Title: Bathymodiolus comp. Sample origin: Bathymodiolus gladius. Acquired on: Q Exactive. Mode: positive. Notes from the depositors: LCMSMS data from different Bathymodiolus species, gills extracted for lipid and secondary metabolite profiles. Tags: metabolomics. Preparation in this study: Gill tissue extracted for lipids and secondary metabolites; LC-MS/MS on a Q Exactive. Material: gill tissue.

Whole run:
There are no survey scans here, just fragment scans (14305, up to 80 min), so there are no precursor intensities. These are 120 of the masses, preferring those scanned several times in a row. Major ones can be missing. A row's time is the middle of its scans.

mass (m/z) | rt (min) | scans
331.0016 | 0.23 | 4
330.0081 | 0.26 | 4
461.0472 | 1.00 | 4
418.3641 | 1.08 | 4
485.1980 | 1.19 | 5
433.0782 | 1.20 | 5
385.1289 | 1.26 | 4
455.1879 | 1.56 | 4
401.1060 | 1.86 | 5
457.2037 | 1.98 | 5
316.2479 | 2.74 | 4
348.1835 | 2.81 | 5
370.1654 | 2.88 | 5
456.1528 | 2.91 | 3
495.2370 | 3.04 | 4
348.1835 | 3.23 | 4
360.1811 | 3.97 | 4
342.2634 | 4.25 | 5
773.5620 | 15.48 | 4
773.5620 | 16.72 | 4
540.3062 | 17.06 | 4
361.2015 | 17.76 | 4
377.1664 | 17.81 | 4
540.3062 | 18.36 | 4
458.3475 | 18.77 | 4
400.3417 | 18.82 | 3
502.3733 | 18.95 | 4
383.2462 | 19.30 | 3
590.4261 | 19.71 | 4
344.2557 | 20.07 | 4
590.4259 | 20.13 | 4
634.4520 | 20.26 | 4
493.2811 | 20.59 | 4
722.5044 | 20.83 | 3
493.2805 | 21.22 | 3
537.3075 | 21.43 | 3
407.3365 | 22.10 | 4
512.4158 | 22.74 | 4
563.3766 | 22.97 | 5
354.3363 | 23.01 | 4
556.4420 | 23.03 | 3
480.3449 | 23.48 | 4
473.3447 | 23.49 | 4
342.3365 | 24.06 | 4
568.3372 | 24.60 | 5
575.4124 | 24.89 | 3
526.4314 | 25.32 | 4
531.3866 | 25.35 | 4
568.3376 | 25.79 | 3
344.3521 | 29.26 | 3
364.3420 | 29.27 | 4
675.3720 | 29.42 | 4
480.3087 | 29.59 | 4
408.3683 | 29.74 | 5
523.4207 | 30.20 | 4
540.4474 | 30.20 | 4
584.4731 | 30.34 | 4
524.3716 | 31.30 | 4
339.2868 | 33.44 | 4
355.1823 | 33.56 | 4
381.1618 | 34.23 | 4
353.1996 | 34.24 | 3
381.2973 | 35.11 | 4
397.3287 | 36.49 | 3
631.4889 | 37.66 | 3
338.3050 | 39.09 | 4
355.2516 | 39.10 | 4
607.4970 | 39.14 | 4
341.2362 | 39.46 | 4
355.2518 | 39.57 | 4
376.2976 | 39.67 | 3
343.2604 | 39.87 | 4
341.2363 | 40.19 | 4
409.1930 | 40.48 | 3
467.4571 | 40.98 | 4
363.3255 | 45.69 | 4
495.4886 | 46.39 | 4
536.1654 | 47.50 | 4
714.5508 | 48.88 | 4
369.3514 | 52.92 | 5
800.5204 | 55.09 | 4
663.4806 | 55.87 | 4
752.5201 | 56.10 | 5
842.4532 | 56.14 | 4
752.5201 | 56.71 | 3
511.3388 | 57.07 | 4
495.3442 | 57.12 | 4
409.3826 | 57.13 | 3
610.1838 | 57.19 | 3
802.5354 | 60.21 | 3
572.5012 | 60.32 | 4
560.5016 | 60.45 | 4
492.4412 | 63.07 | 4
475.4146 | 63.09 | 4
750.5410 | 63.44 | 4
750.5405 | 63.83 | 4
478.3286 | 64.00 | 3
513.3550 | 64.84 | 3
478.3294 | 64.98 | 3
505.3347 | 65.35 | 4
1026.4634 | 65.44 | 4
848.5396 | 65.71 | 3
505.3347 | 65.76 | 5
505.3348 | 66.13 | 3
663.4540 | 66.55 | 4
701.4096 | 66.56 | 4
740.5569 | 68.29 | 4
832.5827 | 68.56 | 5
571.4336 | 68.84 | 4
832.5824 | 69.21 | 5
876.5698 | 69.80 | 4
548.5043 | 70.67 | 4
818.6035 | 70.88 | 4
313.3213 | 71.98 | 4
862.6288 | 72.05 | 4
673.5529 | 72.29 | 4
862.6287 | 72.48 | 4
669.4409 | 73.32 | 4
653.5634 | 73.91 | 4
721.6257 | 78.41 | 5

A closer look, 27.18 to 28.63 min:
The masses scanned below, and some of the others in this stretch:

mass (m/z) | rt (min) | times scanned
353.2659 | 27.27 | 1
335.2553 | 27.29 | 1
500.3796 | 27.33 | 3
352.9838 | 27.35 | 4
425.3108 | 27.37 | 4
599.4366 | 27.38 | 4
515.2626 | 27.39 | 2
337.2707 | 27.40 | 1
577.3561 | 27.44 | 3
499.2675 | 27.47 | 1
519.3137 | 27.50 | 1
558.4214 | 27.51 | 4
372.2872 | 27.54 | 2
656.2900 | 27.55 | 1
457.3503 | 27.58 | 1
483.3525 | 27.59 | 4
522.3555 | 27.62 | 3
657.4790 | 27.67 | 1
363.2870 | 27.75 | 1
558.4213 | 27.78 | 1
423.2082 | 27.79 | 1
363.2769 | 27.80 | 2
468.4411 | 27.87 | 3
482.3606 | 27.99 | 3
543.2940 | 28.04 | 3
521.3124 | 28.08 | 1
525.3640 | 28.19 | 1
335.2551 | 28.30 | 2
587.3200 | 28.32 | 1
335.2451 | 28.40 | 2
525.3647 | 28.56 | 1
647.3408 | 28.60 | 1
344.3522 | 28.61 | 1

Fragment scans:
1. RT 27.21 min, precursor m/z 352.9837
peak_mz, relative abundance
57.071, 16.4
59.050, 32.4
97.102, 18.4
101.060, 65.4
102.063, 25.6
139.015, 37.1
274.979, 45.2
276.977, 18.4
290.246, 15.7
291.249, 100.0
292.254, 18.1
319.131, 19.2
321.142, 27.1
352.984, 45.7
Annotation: Low-mass fragments fit 101.060 C5H9O2+, 97.102 C7H13+.

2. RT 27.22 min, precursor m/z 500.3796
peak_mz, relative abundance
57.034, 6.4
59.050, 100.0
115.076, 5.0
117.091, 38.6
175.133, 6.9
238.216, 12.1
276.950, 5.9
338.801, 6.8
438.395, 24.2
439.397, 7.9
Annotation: [M+NH4]+ of C24H50O9, probably PPG (8), CC(O)COC(C)COC(C)COC(C)COC(C)COC(C)COC(C)COC(C)CO. Confidence 0.83.
Peak formulas, by exact mass: 238.216: C15H28NO+ | 175.133: C9H19O3+ | 117.091: C6H13O2+ | 115.076: C6H11O2+ | 59.050: C3H7O+ | 57.034: C3H5O+
Ranked candidates for C24H50O9 [M+NH4]+: PPG (8), CC(O)COC(C)COC(C)COC(C)COC(C)COC(C)COC(C)COC(C)CO 0.83 | something else 0.17

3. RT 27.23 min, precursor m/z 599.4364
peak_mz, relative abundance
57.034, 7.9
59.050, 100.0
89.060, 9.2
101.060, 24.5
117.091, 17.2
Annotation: Tentatively CC(O)COC(C)COC(C)COC(C)COC(C)COCC(C)OCC(C)OCC(C)OCC(C)OCC(C)O or a related isomer (C30H62O11, [M+H]+). Confidence 0.52. Class: Organooxygen compounds.
Peak formulas, by exact mass: 117.091: C6H13O2+ | 101.060: C5H9O2+ | 89.060: C4H9O2+ | 59.050: C3H7O+ | 57.034: C3H5O+

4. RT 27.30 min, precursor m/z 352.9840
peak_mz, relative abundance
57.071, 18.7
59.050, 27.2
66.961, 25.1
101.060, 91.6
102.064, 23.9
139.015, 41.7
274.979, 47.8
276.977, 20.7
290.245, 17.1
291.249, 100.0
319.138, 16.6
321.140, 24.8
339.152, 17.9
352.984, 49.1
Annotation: Low-mass fragments fit 101.060 C5H9O2+.

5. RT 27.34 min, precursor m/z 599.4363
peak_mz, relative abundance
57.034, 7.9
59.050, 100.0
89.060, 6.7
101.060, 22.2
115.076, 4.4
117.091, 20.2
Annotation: Tentatively CC(O)COC(C)COC(C)COC(C)COC(C)COCC(C)OCC(C)OCC(C)OCC(C)OCC(C)O or a related isomer (C30H62O11, [M+H]+). Confidence 0.52. Class: Organooxygen compounds.
Peak formulas, by exact mass: 117.091: C6H13O2+ | 115.076: C6H11O2+ | 101.060: C5H9O2+ | 89.060: C4H9O2+ | 59.050: C3H7O+ | 57.034: C3H5O+

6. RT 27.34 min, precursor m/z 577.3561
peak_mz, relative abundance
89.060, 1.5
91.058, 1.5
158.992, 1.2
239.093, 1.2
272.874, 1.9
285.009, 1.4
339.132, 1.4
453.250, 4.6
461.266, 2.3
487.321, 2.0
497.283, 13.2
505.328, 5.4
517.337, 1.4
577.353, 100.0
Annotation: Mass differences fit C2H4O2 to 517.337. Low-mass fragments fit 89.060 C4H9O2+.

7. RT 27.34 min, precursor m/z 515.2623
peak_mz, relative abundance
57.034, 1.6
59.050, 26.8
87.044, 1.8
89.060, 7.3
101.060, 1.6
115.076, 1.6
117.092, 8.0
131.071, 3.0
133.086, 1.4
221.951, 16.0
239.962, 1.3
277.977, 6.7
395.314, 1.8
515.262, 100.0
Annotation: Low-mass fragments fit 133.086 C6H13O3+, 131.071 C6H11O3+, 117.092 C6H13O2+, 115.076 C6H11O2+, 101.060 C5H9O2+, 89.060 C4H9O2+, 87.044 C4H7O2+. Possible markers: 89.060 (polyethylene glycol unit).

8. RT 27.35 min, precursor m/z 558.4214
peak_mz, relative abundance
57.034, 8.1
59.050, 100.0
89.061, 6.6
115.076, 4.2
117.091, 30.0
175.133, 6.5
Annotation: Tentatively PPG (9), CC(O)COC(C)COC(C)COC(C)COC(C)COC(C)COC(C)COC(C)COC(C)CO (C27H56O10, [M+NH4]+). Confidence 0.58.
Peak formulas, by exact mass: 175.133: C9H19O3+ | 117.091: C6H13O2+ | 115.076: C6H11O2+ | 89.061: C4H9O2+ | 59.050: C3H7O+ | 57.034: C3H5O+
Ranked candidates for C27H56O10 [M+NH4]+: PPG (9), CC(O)COC(C)COC(C)COC(C)COC(C)COC(C)COC(C)COC(C)COC(C)CO 0.58 | something else 0.42

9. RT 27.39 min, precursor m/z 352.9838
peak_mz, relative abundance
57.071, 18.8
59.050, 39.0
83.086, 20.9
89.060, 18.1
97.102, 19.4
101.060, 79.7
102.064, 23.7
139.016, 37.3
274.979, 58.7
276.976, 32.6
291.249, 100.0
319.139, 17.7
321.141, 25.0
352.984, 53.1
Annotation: Low-mass fragments fit 101.060 C5H9O2+, 97.102 C7H13+, 89.060 C4H9O2+, 83.086 C6H11+. Possible markers: 89.060 (polyethylene glycol unit).

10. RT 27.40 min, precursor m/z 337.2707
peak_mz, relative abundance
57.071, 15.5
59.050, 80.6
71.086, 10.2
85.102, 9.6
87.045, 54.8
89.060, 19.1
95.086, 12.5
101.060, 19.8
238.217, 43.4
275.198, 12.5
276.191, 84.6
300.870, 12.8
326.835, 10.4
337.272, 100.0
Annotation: Best ion formula, uncertain: C19H38NaO3+. This ion alone may not settle the call. Confidence 0.78.
Peak formulas, by exact mass: 337.272: precursor | 101.060: C5H9O2+ | 95.086: C7H11+ | 87.045: C4H7O2+ | 85.102: C6H13+ | 71.086: C5H11+ | 59.050: C3H7O+ | 57.071: C4H9+

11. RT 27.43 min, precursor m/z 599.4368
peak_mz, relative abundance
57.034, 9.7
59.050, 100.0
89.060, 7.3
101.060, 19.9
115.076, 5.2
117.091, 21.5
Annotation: Tentatively CC(O)COC(C)COC(C)COC(C)COC(C)COCC(C)OCC(C)OCC(C)OCC(C)OCC(C)O or a related isomer (C30H62O11, [M+H]+). Confidence 0.52.
Peak formulas, by exact mass: 117.091: C6H13O2+ | 115.076: C6H11O2+ | 101.060: C5H9O2+ | 89.060: C4H9O2+ | 59.050: C3H7O+ | 57.034: C3H5O+

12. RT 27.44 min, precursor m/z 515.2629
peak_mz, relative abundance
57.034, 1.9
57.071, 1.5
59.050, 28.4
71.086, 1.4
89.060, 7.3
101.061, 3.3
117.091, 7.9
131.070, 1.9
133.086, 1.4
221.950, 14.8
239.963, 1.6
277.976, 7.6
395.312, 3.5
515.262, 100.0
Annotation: Low-mass fragments fit 133.086 C6H13O3+, 117.091 C6H13O2+, 89.060 C4H9O2+. Possible markers: 89.060 (polyethylene glycol unit).

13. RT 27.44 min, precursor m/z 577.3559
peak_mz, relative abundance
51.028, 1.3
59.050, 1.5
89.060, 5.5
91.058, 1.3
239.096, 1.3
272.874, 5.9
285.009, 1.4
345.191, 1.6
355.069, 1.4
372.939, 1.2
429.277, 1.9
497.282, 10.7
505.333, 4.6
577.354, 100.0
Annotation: Low-mass fragments fit 89.060 C4H9O2+, 59.050 C3H7O+. Possible markers: 89.060 (polyethylene glycol unit).

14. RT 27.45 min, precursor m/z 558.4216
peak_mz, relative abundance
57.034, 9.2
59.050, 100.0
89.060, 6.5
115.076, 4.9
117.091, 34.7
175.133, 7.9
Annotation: Tentatively PPG (9), CC(O)COC(C)COC(C)COC(C)COC(C)COC(C)COC(C)COC(C)COC(C)CO (C27H56O10, [M+NH4]+). Confidence 0.58.
Peak formulas, by exact mass: 175.133: C9H19O3+ | 117.091: C6H13O2+ | 115.076: C6H11O2+ | 89.060: C4H9O2+ | 59.050: C3H7O+ | 57.034: C3H5O+
Ranked candidates for C27H56O10 [M+NH4]+: PPG (9), CC(O)COC(C)COC(C)COC(C)COC(C)COC(C)COC(C)COC(C)COC(C)CO 0.58 | something else 0.42

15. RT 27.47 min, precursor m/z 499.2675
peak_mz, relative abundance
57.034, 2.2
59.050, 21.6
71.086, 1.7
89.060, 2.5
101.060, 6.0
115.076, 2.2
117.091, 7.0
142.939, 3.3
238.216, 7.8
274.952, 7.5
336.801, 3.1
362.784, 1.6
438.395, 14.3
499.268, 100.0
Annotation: Low-mass fragments fit 117.091 C6H13O2+, 115.076 C6H11O2+, 101.060 C5H9O2+, 89.060 C4H9O2+, 71.086 C5H11+, 57.034 C3H5O+.

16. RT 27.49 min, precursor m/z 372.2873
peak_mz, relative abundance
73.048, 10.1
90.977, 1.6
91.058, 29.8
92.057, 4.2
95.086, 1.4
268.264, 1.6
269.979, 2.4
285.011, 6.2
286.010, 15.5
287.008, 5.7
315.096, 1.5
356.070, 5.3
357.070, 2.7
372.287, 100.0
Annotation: The ion is C22H39NNaO2+. This ion alone may not settle the call.

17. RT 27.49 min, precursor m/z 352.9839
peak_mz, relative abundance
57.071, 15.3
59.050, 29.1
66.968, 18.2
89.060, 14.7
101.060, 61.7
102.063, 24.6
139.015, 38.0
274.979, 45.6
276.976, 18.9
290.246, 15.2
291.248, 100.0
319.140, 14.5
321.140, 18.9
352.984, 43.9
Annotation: Low-mass fragments fit 101.060 C5H9O2+, 89.060 C4H9O2+.

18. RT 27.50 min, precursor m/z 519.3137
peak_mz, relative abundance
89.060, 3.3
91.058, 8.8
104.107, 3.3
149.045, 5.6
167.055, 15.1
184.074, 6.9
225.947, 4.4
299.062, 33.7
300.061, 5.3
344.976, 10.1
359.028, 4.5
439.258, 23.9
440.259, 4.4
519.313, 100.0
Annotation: Reads as siloxane background ion. This scan alone may not settle the call. Confidence 0.93.

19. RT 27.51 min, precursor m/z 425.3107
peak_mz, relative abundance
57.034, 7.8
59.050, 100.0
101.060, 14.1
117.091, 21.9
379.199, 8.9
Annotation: [M+H]+ of C21H44O8, probably PPG (7), CC(O)COC(C)COC(C)COC(C)COC(C)COC(C)COC(C)CO. Confidence 0.71. Class: Organooxygen compounds.
Peak formulas, by exact mass: 117.091: C6H13O2+ | 101.060: C5H9O2+ | 59.050: C3H7O+ | 57.034: C3H5O+
Ranked candidates for C21H44O8 [M+H]+: PPG (7), CC(O)COC(C)COC(C)COC(C)COC(C)COC(C)COC(C)CO 0.71 | something else 0.29

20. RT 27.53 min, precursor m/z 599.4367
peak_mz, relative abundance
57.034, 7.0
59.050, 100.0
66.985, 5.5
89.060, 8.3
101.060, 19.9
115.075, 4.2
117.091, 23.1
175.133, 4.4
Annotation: Tentatively CC(O)COC(C)COC(C)COC(C)COC(C)COCC(C)OCC(C)OCC(C)OCC(C)OCC(C)O or a related isomer (C30H62O11, [M+H]+). Confidence 0.52. Class: Organooxygen compounds.
Peak formulas, by exact mass: 175.133: C9H19O3+ | 117.091: C6H13O2+ | 115.075: C6H11O2+ | 101.060: C5H9O2+ | 89.060: C4H9O2+ | 59.050: C3H7O+ | 57.034: C3H5O+

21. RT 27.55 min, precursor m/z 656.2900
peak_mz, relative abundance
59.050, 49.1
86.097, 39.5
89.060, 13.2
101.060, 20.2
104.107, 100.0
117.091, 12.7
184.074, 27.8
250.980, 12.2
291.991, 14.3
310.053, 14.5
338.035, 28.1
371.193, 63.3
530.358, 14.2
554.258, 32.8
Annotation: Low-mass fragments fit 117.091 C6H13O2+, 104.107 C5H14NO+, 101.060 C5H9O2+, 89.060 C4H9O2+, 86.097 C5H12N+. Possible markers: 104.107 (choline).

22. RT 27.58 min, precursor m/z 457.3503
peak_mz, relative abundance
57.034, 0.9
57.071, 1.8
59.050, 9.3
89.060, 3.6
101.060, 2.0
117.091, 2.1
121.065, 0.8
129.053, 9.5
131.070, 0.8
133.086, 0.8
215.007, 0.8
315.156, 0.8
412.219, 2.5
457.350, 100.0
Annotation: Low-mass fragments fit 131.070 C6H11O3+, 117.091 C6H13O2+, 101.060 C5H9O2+, 89.060 C4H9O2+. Possible markers: 89.060 (polyethylene glycol unit).

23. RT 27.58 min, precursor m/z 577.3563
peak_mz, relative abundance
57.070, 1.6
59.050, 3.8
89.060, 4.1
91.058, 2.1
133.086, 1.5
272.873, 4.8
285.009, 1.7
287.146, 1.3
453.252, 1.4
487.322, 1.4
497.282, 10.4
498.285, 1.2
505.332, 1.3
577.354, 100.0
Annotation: Low-mass fragments fit 133.086 C6H13O3+, 89.060 C4H9O2+, 59.050 C3H7O+, 57.070 C4H9+. Possible markers: 89.060 (polyethylene glycol unit).

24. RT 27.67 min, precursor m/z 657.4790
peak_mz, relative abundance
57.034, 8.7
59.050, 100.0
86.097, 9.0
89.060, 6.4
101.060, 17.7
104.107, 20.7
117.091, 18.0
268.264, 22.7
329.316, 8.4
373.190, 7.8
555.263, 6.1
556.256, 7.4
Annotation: [M+H]+ of C33H68O12, probably PPG (11), CC(O)COC(C)COC(C)COC(C)COC(C)COC(C)COC(C)COC(C)COC(C)COC(C)COC(C)CO. Confidence 0.88.
Peak formulas, by exact mass: 117.091: C6H13O2+ | 101.060: C5H9O2+ | 89.060: C4H9O2+ (piece *COC(C)CO) | 59.050: C3H7O+ | 57.034: C3H5O+
Ranked candidates for C33H68O12 [M+H]+: PPG (11), CC(O)COC(C)COC(C)COC(C)COC(C)COC(C)COC(C)COC(C)COC(C)COC(C)COC(C)CO 0.88 | something else 0.12

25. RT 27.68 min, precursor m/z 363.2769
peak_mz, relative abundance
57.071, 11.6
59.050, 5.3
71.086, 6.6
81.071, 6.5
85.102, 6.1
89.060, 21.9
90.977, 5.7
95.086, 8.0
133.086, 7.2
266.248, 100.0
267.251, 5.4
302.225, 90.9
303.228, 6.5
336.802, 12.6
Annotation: Low-mass fragments fit 133.086 C6H13O3+, 95.086 C7H11+, 89.060 C4H9O2+, 85.102 C6H13+, 81.071 C6H9+, 71.086 C5H11+. Possible markers: 89.060 (polyethylene glycol unit).

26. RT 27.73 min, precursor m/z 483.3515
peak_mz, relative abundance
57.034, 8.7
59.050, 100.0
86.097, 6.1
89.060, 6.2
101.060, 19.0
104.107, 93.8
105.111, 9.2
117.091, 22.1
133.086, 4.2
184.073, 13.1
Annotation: Tentatively CC(O)COC(C)COC(C)COC(C)COCC(C)OCC(C)OCC(C)OCC(C)O or a related isomer (C24H50O9, [M+H]+). Confidence 0.50.
Peak formulas, by exact mass: 133.086: C6H13O3+ | 117.091: C6H13O2+ | 101.060: C5H9O2+ | 89.060: C4H9O2+ | 59.050: C3H7O+ | 57.034: C3H5O+

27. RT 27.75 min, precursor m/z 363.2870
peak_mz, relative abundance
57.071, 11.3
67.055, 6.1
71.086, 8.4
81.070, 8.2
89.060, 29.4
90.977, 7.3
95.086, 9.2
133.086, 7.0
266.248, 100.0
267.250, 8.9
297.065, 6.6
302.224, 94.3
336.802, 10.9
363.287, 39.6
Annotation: The ion is C21H40NaO3+. May be an in-source fragment.

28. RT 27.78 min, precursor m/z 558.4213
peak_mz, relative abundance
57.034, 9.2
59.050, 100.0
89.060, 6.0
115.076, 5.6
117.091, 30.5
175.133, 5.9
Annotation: Tentatively PPG (9), CC(O)COC(C)COC(C)COC(C)COC(C)COC(C)COC(C)COC(C)COC(C)CO (C27H56O10, [M+NH4]+). Confidence 0.58.
Peak formulas, by exact mass: 175.133: C9H19O3+ | 117.091: C6H13O2+ | 115.076: C6H11O2+ | 89.060: C4H9O2+ | 59.050: C3H7O+ | 57.034: C3H5O+
Ranked candidates for C27H56O10 [M+NH4]+: PPG (9), CC(O)COC(C)COC(C)COC(C)COC(C)COC(C)COC(C)COC(C)COC(C)CO 0.58 | something else 0.42

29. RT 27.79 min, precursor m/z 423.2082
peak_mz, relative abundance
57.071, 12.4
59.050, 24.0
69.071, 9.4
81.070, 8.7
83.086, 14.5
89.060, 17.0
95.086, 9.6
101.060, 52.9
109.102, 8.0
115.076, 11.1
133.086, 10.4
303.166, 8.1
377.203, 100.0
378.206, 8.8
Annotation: Low-mass fragments fit 133.086 C6H13O3+, 115.076 C6H11O2+, 109.102 C8H13+, 101.060 C5H9O2+, 95.086 C7H11+, 89.060 C4H9O2+, 83.086 C6H11+, 81.070 C6H9+, 69.071 C5H9+. Possible markers: 89.060 (polyethylene glycol unit).

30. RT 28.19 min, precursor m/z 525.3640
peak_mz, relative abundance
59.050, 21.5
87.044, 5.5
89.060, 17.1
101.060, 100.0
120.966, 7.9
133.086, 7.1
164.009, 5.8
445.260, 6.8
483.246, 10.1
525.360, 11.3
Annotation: Ion C26H53O10+, likely [M+H]+ of C26H52O10; structure open. Confidence 0.89.
Peak formulas, by exact mass: 525.360: precursor | 133.086: C6H13O3+ | 101.060: C5H9O2+ | 89.060: C4H9O2+ | 87.044: C4H7O2+ | 59.050: C3H7O+
Ranked candidates for C26H52O10 [M+H]+: CC(=O)OCC(C)OCC(C)OCC(C)OCC(C)OCC(C)OCC(C)OCC(C)OCC(C)O (in silico) 0.07 | CC(=O)OC(C)COC(C)COC(C)COC(C)COC(C)COC(C)COC(C)COC(C)CO (in silico) 0.05 | CC(=O)OCCCOCCCOCCCOCCCOCCCOCCCOCCCOCCCO 0.04 | something else 0.84

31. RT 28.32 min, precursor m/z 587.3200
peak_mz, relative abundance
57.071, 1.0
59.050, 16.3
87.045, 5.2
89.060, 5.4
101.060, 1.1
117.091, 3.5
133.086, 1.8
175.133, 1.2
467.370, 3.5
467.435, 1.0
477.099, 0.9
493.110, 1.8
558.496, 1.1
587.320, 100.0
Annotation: Low-mass fragments fit 117.091 C6H13O2+, 101.060 C5H9O2+, 89.060 C4H9O2+, 87.045 C4H7O2+. Possible markers: 89.060 (polyethylene glycol unit).

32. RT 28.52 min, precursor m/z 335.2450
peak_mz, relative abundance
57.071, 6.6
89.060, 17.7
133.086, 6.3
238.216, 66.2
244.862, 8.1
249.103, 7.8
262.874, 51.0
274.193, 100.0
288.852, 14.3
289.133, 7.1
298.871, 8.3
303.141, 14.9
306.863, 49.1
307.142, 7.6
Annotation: Low-mass fragments fit 133.086 C6H13O3+, 89.060 C4H9O2+. Possible markers: 89.060 (polyethylene glycol unit).

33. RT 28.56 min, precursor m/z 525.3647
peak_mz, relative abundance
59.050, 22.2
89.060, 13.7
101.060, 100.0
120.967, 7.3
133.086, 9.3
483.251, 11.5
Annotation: Ion C26H53O10+, likely [M+H]+ of C26H52O10; structure open. Confidence 0.89.
Peak formulas, by exact mass: 133.086: C6H13O3+ | 101.060: C5H9O2+ | 89.060: C4H9O2+ | 59.050: C3H7O+
Ranked candidates for C26H52O10 [M+H]+: CC(=O)OCC(C)OCC(C)OCC(C)OCC(C)OCC(C)OCC(C)OCC(C)OCC(C)O (in silico) 0.07 | CC(=O)OC(C)COC(C)COC(C)COC(C)COC(C)COC(C)COC(C)COC(C)CO (in silico) 0.05 | CC(=O)OCCCOCCCOCCCOCCCOCCCOCCCOCCCOCCCO 0.04 | something else 0.84

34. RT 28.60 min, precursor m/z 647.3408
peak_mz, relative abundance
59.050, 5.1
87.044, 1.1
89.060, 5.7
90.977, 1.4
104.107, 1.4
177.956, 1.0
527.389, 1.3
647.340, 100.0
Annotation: Low-mass fragments fit 104.107 C5H14NO+, 89.060 C4H9O2+, 87.044 C4H7O2+, 59.050 C3H7O+. Possible markers: 104.107 (choline), 89.060 (polyethylene glycol unit).

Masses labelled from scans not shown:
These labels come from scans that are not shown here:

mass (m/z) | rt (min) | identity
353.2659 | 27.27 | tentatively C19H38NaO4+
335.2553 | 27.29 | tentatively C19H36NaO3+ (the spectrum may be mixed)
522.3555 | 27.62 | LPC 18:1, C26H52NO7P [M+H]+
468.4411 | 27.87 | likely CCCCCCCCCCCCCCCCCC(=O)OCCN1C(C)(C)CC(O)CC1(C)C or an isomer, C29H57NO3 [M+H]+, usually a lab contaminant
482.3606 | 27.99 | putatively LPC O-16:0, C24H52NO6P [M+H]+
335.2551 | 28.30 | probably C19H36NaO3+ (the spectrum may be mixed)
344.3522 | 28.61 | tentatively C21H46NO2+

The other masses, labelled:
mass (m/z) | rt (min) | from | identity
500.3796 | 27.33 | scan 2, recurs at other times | likely PPG (8), C24H50O9 [M+NH4]+, usually a lab contaminant (perhaps background, or a peak's tail)
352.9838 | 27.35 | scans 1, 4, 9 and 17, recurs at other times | no label (perhaps background, or a peak's tail)
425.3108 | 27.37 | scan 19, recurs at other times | likely PPG (7), C21H44O8 [M+H]+, usually a lab contaminant (perhaps background, or a peak's tail)
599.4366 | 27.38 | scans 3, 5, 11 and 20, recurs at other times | tentatively CC(O)COC(C)COC(C)COC(C)COC(C)COCC(C)OCC(C)OCC(C)OCC(C)OCC(C)O or an isomer, C30H62O11 [M+H]+, usually a lab contaminant (perhaps background, or a peak's tail)
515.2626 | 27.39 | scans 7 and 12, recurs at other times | no label (perhaps background, or a peak's tail)
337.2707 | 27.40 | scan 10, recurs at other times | tentatively C19H38NaO3+ (perhaps background, or a peak's tail)
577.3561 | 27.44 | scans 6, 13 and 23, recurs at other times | no label (perhaps background, or a peak's tail)
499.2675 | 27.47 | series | likely an ethoxylated polymer, in a series 44.026 Da apart in neutral mass
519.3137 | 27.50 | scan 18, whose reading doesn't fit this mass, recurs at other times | no label (perhaps background, or a peak's tail)
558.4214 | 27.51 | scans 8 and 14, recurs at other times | tentatively PPG (9), C27H56O10 [M+NH4]+, usually a lab contaminant (perhaps background, or a peak's tail)
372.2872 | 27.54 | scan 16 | probably C22H39NNaO2+
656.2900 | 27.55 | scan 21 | no label
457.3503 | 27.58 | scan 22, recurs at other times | no label (perhaps background, or a peak's tail)
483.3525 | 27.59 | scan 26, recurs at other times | tentatively CC(O)COC(C)COC(C)COC(C)COCC(C)OCC(C)OCC(C)OCC(C)O or an isomer, C24H50O9 [M+H]+ (perhaps background, or a peak's tail)
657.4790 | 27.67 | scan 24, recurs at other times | likely PPG (11), C33H68O12 [M+H]+, usually a lab contaminant (perhaps background, or a peak's tail)
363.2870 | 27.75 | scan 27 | probably C21H40NaO3+
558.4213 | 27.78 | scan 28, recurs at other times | tentatively PPG (9), C27H56O10 [M+NH4]+, usually a lab contaminant (perhaps background, or a peak's tail)
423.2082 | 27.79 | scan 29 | no label
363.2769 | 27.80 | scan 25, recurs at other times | no label (perhaps background, or a peak's tail)
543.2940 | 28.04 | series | likely an ethoxylated polymer, in a series 44.026 Da apart in neutral mass
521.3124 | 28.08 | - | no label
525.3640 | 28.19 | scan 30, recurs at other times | probably C26H52O10 [M+H]+ (perhaps background, or a peak's tail)
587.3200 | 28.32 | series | likely an ethoxylated polymer, in a series 44.026 Da apart in neutral mass
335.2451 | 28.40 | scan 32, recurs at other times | no label (perhaps background, or a peak's tail)
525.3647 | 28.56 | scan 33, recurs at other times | probably C26H52O10 [M+H]+ (perhaps background, or a peak's tail)
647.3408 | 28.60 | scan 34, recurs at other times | no label (perhaps background, or a peak's tail)